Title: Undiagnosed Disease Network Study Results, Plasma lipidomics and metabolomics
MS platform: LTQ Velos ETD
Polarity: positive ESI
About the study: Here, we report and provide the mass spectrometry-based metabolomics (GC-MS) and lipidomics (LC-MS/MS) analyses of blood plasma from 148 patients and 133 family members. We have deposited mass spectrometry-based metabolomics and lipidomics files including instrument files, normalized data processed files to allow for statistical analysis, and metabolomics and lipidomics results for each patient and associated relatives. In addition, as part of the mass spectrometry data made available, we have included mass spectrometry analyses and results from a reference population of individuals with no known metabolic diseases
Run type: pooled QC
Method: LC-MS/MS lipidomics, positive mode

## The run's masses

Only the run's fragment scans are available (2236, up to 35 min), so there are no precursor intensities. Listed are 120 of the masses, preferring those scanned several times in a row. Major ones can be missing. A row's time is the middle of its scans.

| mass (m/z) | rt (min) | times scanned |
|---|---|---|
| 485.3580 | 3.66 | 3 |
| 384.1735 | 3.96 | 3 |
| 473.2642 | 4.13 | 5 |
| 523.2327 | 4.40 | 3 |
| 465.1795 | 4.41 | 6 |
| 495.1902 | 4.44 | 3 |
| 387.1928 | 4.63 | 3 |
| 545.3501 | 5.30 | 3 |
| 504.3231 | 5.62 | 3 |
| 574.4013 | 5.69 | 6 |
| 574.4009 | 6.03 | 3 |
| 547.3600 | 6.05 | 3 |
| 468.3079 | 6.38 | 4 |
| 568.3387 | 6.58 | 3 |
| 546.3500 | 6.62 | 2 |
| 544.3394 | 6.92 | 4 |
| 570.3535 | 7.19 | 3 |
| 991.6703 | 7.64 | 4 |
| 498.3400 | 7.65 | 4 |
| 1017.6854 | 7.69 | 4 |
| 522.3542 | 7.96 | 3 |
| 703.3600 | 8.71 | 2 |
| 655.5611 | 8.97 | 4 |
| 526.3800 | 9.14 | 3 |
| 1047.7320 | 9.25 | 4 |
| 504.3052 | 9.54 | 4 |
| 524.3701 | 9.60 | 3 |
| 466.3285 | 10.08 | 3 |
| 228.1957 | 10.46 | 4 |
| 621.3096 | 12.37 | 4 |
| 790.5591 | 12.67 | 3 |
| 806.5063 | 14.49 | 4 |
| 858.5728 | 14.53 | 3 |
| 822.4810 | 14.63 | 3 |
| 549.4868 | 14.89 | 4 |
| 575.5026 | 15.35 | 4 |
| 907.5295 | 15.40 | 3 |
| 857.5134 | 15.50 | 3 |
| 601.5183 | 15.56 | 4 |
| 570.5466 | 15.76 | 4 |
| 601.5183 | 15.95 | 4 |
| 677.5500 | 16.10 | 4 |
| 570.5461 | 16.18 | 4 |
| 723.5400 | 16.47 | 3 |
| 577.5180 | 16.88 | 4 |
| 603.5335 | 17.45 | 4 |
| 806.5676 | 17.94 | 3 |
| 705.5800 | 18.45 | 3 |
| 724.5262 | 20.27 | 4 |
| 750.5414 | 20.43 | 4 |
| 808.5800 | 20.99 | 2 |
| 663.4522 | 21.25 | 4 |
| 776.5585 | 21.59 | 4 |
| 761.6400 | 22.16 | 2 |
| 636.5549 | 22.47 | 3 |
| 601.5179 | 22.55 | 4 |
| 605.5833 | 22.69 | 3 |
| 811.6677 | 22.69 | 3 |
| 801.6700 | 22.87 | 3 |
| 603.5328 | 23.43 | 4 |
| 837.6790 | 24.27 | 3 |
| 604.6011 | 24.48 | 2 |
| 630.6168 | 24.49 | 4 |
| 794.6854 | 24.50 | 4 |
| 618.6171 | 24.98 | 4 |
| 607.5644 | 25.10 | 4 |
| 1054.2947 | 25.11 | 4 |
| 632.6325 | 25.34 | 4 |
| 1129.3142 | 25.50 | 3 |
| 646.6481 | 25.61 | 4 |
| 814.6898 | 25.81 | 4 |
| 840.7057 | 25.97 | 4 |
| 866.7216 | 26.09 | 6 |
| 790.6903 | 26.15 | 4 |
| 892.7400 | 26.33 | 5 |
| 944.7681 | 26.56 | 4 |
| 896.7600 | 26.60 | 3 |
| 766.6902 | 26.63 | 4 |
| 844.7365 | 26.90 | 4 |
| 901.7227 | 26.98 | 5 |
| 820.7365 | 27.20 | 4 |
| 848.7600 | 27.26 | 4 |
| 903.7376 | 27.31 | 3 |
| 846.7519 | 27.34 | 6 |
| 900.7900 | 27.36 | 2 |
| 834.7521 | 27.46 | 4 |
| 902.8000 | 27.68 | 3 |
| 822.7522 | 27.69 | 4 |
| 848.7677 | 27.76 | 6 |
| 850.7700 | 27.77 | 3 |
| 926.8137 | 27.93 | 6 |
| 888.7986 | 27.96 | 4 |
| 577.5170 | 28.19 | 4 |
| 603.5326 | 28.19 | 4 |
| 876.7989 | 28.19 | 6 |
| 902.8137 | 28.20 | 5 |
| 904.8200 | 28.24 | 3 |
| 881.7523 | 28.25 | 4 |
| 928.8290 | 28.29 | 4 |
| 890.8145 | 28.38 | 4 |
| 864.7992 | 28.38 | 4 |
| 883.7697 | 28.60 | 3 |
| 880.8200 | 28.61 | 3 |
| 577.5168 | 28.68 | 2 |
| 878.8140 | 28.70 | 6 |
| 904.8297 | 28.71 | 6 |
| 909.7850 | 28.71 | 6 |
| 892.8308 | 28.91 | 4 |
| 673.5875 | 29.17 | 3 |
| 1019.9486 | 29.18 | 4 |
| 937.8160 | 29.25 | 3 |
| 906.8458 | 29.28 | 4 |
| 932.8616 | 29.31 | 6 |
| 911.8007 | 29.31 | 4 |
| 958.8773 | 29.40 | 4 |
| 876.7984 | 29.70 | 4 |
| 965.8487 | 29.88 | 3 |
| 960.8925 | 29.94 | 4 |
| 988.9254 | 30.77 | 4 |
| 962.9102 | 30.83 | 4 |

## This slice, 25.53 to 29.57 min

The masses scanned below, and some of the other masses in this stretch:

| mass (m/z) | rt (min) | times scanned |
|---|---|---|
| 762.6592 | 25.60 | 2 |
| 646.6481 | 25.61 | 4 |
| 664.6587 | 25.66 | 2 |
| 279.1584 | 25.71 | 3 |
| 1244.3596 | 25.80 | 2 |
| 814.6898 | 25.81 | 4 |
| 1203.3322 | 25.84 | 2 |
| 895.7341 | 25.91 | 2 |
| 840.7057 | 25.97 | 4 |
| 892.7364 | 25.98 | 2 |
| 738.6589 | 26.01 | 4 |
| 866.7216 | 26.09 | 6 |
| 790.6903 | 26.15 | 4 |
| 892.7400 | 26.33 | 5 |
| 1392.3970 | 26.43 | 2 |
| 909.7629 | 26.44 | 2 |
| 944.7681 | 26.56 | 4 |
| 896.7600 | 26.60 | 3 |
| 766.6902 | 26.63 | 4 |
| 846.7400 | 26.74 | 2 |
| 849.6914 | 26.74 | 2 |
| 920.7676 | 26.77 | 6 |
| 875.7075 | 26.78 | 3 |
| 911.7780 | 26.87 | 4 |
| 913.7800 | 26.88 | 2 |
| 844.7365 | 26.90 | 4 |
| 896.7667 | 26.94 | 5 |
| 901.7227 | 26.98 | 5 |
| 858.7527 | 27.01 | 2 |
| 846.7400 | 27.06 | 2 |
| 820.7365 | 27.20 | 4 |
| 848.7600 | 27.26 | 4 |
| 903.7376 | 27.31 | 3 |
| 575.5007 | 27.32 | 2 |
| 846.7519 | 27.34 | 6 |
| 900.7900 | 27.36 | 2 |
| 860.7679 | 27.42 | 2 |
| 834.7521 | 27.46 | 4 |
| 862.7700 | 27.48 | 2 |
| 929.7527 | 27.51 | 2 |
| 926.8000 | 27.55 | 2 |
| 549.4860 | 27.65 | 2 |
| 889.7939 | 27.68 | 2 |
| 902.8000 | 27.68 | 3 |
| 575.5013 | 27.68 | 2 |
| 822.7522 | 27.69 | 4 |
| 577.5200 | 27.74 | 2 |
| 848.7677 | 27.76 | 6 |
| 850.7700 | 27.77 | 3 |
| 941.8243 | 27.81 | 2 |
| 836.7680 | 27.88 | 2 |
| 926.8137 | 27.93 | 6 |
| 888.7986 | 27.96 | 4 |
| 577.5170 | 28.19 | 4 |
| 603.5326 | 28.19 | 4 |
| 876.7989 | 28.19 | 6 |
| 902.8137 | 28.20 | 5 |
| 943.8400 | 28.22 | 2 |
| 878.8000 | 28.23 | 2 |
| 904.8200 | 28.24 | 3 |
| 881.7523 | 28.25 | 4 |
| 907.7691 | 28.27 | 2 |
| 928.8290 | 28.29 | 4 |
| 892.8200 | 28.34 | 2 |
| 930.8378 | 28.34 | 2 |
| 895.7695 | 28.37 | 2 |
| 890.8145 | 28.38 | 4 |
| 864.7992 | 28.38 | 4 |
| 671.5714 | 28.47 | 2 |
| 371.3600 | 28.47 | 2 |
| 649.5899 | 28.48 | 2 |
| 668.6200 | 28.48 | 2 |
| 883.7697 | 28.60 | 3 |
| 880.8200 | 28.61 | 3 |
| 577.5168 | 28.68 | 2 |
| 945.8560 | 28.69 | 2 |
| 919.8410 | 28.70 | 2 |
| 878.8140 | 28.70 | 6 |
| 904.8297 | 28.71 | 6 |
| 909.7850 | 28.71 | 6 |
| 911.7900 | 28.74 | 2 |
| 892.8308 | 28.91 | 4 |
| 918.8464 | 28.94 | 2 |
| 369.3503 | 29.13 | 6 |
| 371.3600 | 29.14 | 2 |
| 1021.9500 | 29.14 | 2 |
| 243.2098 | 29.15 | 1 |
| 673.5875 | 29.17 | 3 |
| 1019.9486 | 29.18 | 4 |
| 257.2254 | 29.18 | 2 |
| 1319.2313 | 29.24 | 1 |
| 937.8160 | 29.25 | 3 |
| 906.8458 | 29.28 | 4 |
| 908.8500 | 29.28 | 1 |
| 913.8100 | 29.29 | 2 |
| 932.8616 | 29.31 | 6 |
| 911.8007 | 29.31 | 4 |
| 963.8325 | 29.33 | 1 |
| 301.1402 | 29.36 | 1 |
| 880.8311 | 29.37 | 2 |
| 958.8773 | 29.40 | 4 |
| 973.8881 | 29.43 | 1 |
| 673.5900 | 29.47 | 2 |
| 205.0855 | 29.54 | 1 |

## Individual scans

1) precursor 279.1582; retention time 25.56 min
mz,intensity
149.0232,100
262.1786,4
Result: Likely formula C16H22O4 ([M+H]+, ion C16H23O4+). Class: Benzene and substituted derivatives. A better scan would help confirm this.
Structure candidates for C16H22O4 [M+H]+, most likely first: Dibutyl phthalate, CCCCOC(=O)c1ccccc1C(=O)OCCCC 0.25; Diisobutyl phthalate, CC(C)COC(=O)c1ccccc1C(=O)OCC(C)C 0.04; Octyl hydrogen phthalate, CCCCCCCCOC(=O)c1ccccc1C(=O)O 0.04; something else 0.67
Assigned peaks: 149.0232 C8H5O3+ loss of C8H18O

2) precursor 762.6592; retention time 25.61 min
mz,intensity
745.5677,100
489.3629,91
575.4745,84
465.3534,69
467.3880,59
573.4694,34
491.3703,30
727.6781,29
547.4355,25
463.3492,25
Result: Tentative composition C47H88NO6+. Much of the strong signal is not assigned to this ion.

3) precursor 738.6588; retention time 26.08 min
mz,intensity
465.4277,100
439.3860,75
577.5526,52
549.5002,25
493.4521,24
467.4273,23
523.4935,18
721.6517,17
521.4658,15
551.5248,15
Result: Likely formula C45H84O6 ([M+NH4]+, ion C45H88NO6+). Class: Glycerolipids.
Assigned peaks: 577.5526 C38H73O3+ loss of C7H15NO3; 465.4277 C30H57O3+

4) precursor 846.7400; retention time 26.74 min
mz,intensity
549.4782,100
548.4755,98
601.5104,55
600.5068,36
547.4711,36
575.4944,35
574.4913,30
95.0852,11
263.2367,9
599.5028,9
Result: Tentative composition C53H98NO6+. The selected precursor is its M+2 isotope peak.

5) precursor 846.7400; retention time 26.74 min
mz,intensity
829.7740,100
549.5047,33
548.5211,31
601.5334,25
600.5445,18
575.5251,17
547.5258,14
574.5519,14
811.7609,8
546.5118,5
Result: Tentative composition C53H98NO6+. The selected precursor is its M+2 isotope peak.

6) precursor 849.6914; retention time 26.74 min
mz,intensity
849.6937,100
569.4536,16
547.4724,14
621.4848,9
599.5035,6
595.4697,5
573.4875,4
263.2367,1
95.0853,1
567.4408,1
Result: Tentative composition C53H94NaO6+.
Assigned peaks: 849.6937 precursor; 621.4848 C39H66NaO4+; 599.5035 C39H67O4+; 573.4875 C37H65O4+; 567.4408 C37H59O4+; 547.4724 C35H63O4+; 263.2367 C18H31O+; 95.0853 C7H11+

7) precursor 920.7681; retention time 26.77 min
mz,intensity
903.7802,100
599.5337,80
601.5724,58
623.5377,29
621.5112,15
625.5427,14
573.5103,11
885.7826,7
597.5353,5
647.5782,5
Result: Ion formula C59H102NO6+; adduct and structure open. Much of the strong signal is not assigned to this ion.

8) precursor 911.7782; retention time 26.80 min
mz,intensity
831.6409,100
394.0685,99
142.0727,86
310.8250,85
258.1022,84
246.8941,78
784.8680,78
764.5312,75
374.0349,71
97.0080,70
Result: Tentative composition C57H103N2O6+. Another ion of the same compound would help confirm this.

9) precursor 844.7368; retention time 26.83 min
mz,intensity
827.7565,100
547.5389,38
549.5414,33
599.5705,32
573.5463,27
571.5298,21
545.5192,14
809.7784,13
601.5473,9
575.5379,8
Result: Tentative composition C53H98NO6+. Much of the strong signal is not assigned to this ion.

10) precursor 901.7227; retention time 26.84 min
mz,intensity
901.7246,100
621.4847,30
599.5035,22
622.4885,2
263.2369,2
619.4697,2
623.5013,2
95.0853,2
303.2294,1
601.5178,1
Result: Tentative composition C57H98NaO6+.
Assigned peaks: 901.7246 precursor; 599.5035 C39H67O4+; 303.2294 C18H32NaO2+; 263.2369 C18H31O+; 95.0853 C7H11+

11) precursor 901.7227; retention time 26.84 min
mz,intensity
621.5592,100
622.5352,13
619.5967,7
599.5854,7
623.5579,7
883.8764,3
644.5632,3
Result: Tentative composition C57H98NaO6+.
Assigned peaks: 619.5967 C39H80NaO3+

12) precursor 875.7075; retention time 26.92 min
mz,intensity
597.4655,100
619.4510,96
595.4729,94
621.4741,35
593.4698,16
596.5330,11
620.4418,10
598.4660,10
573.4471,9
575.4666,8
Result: Tentative composition C55H96NaO6+. A better scan would help confirm this.

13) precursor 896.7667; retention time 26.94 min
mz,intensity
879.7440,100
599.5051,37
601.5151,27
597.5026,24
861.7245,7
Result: triacylglycerol; TG 54:6; C57H98O6; [M+NH4]+.
Assigned peaks: 879.7440 C57H99O6+ loss of NH3; 599.5051 C39H67O4+

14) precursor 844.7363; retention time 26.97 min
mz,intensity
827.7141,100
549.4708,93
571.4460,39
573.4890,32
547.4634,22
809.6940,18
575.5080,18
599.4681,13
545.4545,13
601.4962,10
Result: Tentative composition C53H98NO6+.

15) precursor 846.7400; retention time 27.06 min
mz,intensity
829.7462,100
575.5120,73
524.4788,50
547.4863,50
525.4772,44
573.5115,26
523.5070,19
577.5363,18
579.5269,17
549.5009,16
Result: Tentative composition C53H98NO6+. The selected precursor is its M+2 isotope peak.

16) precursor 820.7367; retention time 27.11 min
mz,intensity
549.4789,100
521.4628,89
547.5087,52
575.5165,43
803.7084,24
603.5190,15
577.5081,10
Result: Tentative composition C51H98NO6+.

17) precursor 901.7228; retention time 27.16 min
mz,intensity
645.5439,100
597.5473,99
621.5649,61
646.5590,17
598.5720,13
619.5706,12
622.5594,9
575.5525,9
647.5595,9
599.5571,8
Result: This mass peaks at the same time as that of scan 13, and together they fit one molecule, C57H98O6, as [M+NH4]+ there and [M+Na]+ here. The ion is then C57H98NaO6+.
Assigned peaks: 599.5571 C44H71+; 597.5473 C37H73O5+

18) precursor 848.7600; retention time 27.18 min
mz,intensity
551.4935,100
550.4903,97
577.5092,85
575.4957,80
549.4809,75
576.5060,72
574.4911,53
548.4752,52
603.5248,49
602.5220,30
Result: Ion formula C53H100NO6+; adduct and structure open. The selected precursor is its M+2 isotope peak.

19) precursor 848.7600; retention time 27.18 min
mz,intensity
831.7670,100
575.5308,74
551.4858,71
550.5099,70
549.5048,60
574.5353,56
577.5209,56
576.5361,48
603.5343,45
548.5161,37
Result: Tentative composition C53H100NO6+. The selected precursor is its M+2 isotope peak.

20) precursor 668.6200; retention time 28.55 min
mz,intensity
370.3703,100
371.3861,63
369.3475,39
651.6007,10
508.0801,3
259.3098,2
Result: Tentative composition C41H82NO5+. A better scan would help confirm this.

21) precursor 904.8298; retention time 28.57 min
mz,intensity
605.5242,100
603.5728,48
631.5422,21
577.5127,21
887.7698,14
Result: Tentative composition C57H110NO6+. Much of the strong signal is not assigned to this ion.

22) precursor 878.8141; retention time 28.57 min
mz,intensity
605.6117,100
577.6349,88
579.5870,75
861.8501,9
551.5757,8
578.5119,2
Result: Ion formula C55H108NO6+; adduct and structure open. A better scan would help confirm this.

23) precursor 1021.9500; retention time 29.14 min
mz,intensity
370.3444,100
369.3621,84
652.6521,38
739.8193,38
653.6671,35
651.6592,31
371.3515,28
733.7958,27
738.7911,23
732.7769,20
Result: Tentative composition C72H123O2+. The selected precursor is its M+2 isotope peak.

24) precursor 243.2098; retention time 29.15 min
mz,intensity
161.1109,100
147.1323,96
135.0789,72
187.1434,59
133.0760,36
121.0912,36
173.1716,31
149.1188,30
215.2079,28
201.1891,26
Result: Ion formula C18H27+; adduct and structure open. A better scan would help confirm this. Much of the strong signal is not assigned to this ion.

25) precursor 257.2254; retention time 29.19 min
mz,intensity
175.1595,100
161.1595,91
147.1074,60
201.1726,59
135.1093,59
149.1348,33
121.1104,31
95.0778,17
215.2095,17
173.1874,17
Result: Ion formula C19H29+; adduct and structure open. A better scan would help confirm this. Much of the strong signal is not assigned to this ion.

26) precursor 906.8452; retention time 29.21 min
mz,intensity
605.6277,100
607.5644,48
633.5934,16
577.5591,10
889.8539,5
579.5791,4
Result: Tentative composition C57H112NO6+.

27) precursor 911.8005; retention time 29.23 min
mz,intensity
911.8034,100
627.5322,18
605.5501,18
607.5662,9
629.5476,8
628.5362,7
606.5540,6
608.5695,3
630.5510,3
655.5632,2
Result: Likely formula C57H108O6 ([M+Na]+, ion C57H108NaO6+). Class: Glycerolipids.
Assigned peaks: 911.8034 precursor; 655.5632 C41H76NaO4+; 627.5322 C39H72NaO4+; 607.5662 C39H75O4+

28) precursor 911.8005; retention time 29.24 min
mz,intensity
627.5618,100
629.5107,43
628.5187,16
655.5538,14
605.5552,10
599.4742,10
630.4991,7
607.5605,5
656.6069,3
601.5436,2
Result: Ion formula C57H108NaO6+; adduct and structure open. A better scan would help confirm this.

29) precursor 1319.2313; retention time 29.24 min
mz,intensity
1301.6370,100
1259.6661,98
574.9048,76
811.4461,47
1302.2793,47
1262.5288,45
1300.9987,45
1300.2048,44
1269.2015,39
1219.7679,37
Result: Tentative composition C90H160NO4+. Another ion of the same compound would help confirm this.

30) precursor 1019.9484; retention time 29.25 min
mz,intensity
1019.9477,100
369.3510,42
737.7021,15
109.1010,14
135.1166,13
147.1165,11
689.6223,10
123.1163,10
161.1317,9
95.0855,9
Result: Likely formula C72H122O2 ([M+H]+, ion C72H123O2+). A better scan would help confirm this.
Structure candidates for C72H122O2 [M+H]+, most likely first: CC(C)CCCC(C)C1CCC2C3CC=C4CC(CCCCCCCCC=CCCCCCCCC(=O)OC5CCC6(C)C(=CCC7C6CCC6(C)C(C(C)CCCC(C)C)CCC76)C5)CCC4(C)C3CCC12C 0.25; something else 0.75
Assigned peaks: 1019.9477 precursor; 689.6223 C48H81O2+; 369.3510 C27H45+; 161.1317 C12H17+; 147.1165 C11H15+; 135.1166 C10H15+; 123.1163 C9H15+; 109.1010 C8H13+; 95.0855 C7H11+

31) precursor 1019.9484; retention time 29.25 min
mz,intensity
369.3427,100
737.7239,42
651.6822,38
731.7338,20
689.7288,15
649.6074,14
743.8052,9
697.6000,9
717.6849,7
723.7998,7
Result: Tentative composition C72H123O2+. A better scan would help confirm this. Much of the strong signal is not assigned to this ion.

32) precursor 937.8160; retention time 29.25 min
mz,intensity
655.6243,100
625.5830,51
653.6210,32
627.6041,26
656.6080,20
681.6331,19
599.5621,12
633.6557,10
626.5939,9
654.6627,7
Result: Likely formula C59H110O6 ([M+Na]+, ion C59H110NaO6+). Class: Glycerolipids. A better scan would help confirm this.
Assigned peaks: 655.6243 C41H83O5+; 633.6557 C43H85O2+; 599.5621 C37H75O5+

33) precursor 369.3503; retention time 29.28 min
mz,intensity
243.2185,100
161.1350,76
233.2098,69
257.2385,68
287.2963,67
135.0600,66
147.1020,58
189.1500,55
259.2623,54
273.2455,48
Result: Ion formula C27H45+; adduct and structure open. A better scan would help confirm this. Much of the strong signal is not assigned to this ion.

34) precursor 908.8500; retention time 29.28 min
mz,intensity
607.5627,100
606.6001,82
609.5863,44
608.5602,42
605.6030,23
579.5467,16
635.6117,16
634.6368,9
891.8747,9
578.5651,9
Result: Tentative composition C57H112NO6+. The selected precursor is its M+2 isotope peak.

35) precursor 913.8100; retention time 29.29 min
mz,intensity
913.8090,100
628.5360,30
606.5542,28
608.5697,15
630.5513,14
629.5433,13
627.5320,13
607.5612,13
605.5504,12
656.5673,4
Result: Unknown.

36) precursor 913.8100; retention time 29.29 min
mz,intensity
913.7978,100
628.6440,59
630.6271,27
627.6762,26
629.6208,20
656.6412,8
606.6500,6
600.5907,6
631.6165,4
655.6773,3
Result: Tentative composition C57H108NaO6+. The selected precursor is its M+2 isotope peak.

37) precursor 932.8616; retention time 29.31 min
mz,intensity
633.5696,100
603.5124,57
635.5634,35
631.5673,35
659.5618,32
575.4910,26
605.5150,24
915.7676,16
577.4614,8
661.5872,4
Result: Elutes with scan 32, and the two masses fit one molecule, C59H110O6, as [M+Na]+ there and [M+NH4]+ here. So this ion is probably C59H114NO6+.
Assigned peaks: 633.5696 C40H75NO4+•; 631.5673 C41H75O4+; 605.5150 C38H69O5+; 575.4910 C36H65NO4+•

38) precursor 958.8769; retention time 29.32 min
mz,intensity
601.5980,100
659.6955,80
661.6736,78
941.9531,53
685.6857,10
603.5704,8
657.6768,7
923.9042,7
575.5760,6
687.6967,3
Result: Tentative composition C61H116NO6+.
Assigned peaks: 685.6857 C47H89O2+; 603.5704 C40H75O3+; 575.5760 C39H75O2+

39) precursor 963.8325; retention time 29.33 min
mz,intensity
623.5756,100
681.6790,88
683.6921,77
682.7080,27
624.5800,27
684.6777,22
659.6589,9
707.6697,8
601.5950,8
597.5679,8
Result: Tentative composition C61H112NaO6+.
Assigned peaks: 683.6921 C44H91O4+

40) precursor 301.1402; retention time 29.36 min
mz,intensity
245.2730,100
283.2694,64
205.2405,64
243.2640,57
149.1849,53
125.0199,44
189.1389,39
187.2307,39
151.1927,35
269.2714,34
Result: Tentative composition C16H22NaO4+. A better scan would help confirm this.

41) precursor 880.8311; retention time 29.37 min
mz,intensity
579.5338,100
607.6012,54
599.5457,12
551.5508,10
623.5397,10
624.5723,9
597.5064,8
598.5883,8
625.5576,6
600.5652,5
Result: Likely formula C55H106O6 ([M+NH4]+, ion C55H110NO6+). Class: Glycerolipids.
Assigned peaks: 607.6012 C40H79O3+; 597.5064 C36H69O6+; 579.5338 C37H71O4+

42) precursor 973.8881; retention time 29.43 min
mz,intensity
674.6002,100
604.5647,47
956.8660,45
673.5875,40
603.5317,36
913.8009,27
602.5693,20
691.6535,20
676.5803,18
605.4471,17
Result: Tentative composition C61H117N2O6+. Another ion of the same compound would help confirm this.

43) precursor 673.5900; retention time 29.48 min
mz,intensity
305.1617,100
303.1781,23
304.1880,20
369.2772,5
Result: Ion formula C45H78NaO2+; adduct and structure open. A better scan would help confirm this. Much of the strong signal is not assigned to this ion.

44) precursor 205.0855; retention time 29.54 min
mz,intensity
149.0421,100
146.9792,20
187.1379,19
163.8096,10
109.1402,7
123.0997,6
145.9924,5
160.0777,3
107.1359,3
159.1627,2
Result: Tentative composition C12H13O3+. A better scan would help confirm this. Much of the strong signal is not assigned to this ion.

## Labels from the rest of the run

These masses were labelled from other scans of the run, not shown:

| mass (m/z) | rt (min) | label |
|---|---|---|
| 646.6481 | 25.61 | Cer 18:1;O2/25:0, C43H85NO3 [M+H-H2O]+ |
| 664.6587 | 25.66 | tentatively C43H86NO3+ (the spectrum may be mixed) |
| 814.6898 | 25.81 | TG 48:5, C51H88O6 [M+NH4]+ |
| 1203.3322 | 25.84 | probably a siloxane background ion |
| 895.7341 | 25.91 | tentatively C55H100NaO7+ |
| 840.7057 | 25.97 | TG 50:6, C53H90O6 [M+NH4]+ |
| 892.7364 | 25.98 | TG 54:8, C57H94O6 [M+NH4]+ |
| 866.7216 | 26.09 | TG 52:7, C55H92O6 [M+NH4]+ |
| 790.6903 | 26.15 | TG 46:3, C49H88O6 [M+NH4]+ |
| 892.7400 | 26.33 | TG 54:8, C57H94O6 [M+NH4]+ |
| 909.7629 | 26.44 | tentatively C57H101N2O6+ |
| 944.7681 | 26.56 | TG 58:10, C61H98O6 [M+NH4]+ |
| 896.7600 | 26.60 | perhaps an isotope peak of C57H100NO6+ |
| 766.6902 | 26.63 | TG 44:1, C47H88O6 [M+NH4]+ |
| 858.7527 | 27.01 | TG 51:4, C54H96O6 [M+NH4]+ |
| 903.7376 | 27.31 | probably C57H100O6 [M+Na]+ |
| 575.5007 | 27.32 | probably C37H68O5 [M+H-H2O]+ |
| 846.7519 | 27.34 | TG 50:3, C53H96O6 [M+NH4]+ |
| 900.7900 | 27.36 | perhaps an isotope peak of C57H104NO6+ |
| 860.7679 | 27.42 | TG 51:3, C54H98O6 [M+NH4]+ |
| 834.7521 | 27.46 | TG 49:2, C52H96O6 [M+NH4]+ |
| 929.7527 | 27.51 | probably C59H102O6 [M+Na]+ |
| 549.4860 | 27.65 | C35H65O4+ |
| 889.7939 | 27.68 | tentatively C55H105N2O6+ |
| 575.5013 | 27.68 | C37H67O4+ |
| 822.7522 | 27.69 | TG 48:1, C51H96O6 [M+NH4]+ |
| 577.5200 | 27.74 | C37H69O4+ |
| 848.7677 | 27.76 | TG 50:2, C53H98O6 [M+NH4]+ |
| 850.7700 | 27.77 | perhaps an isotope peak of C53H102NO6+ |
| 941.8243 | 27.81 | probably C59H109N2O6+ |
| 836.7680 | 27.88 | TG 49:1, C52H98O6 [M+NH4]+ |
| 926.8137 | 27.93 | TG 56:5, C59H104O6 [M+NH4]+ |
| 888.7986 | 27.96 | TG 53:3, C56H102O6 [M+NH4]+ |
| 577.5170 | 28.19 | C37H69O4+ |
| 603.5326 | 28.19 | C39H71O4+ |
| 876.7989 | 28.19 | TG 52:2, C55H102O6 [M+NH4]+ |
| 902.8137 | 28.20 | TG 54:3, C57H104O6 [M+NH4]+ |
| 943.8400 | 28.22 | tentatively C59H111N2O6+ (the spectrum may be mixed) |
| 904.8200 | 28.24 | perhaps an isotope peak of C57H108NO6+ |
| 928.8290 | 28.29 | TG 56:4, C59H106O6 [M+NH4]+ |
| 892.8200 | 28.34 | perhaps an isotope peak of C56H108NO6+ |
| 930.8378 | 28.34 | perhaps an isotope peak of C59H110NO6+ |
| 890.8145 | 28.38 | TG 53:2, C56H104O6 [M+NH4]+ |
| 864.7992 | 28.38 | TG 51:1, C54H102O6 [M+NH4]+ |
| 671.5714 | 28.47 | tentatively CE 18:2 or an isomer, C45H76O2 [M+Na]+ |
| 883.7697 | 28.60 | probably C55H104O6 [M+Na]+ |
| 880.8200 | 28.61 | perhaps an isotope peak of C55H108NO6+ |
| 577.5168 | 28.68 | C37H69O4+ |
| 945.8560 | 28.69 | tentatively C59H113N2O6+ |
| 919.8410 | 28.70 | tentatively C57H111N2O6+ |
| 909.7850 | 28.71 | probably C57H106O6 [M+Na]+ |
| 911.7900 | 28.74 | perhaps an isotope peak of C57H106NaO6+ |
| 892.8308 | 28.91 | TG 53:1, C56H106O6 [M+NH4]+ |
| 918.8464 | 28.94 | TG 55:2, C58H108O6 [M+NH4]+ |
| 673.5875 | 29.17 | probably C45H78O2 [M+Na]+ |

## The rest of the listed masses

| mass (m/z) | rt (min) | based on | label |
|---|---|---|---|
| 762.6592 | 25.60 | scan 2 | tentatively C47H88NO6+ (the spectrum may be mixed) |
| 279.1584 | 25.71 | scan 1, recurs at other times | probably C16H22O4 [M+H]+ (perhaps background, or a peak's tail) |
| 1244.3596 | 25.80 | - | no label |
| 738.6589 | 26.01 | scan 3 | probably C45H84O6 [M+NH4]+ |
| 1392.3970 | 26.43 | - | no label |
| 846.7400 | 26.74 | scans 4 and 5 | perhaps an isotope peak of C53H98NO6+ |
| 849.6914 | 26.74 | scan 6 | tentatively C53H94NaO6+ |
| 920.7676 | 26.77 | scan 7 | probably C59H102NO6+ (the spectrum may be mixed) |
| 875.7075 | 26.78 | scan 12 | tentatively C55H96NaO6+ |
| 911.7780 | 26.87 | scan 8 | tentatively C57H103N2O6+ |
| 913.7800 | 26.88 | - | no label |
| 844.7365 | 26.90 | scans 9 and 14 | tentatively C53H98NO6+ (the spectrum may be mixed) |
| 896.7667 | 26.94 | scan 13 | TG 54:6, C57H98O6 [M+NH4]+ |
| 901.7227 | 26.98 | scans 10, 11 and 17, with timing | probably [M+Na]+ of the molecule that gives 896.7667 (TG 54:6) |
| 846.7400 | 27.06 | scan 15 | perhaps an isotope peak of C53H98NO6+ |
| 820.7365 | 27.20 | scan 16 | tentatively C51H98NO6+ |
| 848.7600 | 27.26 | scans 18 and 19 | perhaps an isotope peak of C53H100NO6+ |
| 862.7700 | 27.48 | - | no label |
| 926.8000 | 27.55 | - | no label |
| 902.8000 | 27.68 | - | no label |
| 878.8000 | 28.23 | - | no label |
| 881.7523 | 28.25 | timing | probably [M+Na]+ of the molecule that gives 876.7989 (TG 52:2) |
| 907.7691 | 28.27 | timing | probably [M+Na]+ of the molecule that gives 902.8137 (TG 54:3) |
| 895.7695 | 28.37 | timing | probably [M+Na]+ of the molecule that gives 890.8145 (TG 53:2) |
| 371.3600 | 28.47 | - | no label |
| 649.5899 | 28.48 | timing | probably [M+H]+ of the molecule that gives 671.5714 (tentatively CE 18:2 or an isomer) |
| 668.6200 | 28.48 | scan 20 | tentatively C41H82NO5+ |
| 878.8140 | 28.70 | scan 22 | probably C55H108NO6+ |
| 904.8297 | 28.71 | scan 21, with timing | probably [M+NH4]+ of the molecule that gives 909.7850 (C57H106O6) |
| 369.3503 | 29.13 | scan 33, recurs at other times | probably C27H45+ (the spectrum may be mixed) (perhaps background, or a peak's tail) |
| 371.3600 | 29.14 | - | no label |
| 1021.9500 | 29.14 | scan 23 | perhaps an isotope peak of C72H123O2+ |
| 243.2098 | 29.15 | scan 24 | probably C18H27+ (the spectrum may be mixed) |
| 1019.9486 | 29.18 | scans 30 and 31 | probably C72H122O2 [M+H]+ |
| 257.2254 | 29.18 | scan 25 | probably C19H29+ (the spectrum may be mixed) |
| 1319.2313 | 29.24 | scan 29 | tentatively C90H160NO4+ |
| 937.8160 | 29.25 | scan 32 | probably C59H110O6 [M+Na]+ |
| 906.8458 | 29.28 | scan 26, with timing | probably [M+NH4]+ of the molecule that gives 911.8007 (C57H108O6) |
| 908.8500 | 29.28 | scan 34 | perhaps an isotope peak of C57H112NO6+ |
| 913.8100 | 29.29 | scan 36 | perhaps an isotope peak of C57H108NaO6+ |
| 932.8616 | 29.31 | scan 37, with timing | probably [M+NH4]+ of the molecule that gives 937.8160 (C59H110O6) |
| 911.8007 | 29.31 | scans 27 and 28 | probably C57H108O6 [M+Na]+ |
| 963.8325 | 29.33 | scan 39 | tentatively C61H112NaO6+ |
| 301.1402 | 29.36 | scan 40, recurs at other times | tentatively C16H22NaO4+ (perhaps background, or a peak's tail) |
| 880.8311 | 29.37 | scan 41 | probably C55H106O6 [M+NH4]+ |
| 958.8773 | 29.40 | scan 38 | tentatively C61H116NO6+ |
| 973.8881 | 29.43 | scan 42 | tentatively C61H117N2O6+ |
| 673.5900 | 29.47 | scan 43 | probably C45H78NaO2+ (the spectrum may be mixed) |
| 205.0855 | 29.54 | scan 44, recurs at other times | tentatively C12H13O3+ (the spectrum may be mixed) (perhaps background, or a peak's tail) |

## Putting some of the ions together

- At 26.94 min, 2 masses probably come from one molecule, TG 54:6 (C57H98O6): 896.7667 [M+NH4]+ and 901.7227 [M+Na]+.
- At 28.19 min, 2 masses probably come from one molecule, TG 52:2 (C55H102O6): 876.7989 [M+NH4]+ and 881.7523 [M+Na]+.
- At 28.20 min, 2 masses probably come from one molecule, TG 54:3 (C57H104O6): 902.8137 [M+NH4]+ and 907.7691 [M+Na]+.
- At 28.38 min, 2 masses probably come from one molecule, TG 53:2 (C56H104O6): 890.8145 [M+NH4]+ and 895.7695 [M+Na]+.
- At 28.47 min, 2 masses probably come from one molecule, tentatively CE 18:2 or an isomer (C45H76O2): 671.5714 [M+Na]+ and 649.5899 [M+H]+.
- At 28.71 min, 2 masses probably come from one molecule, C57H106O6: 909.7850 [M+Na]+ and 904.8297 [M+NH4]+.
- At 29.25 min, 2 masses probably come from one molecule, C59H110O6: 937.8160 [M+Na]+ and 932.8616 [M+NH4]+.
- At 29.31 min, 2 masses probably come from one molecule, C57H108O6: 911.8007 [M+Na]+ and 906.8458 [M+NH4]+.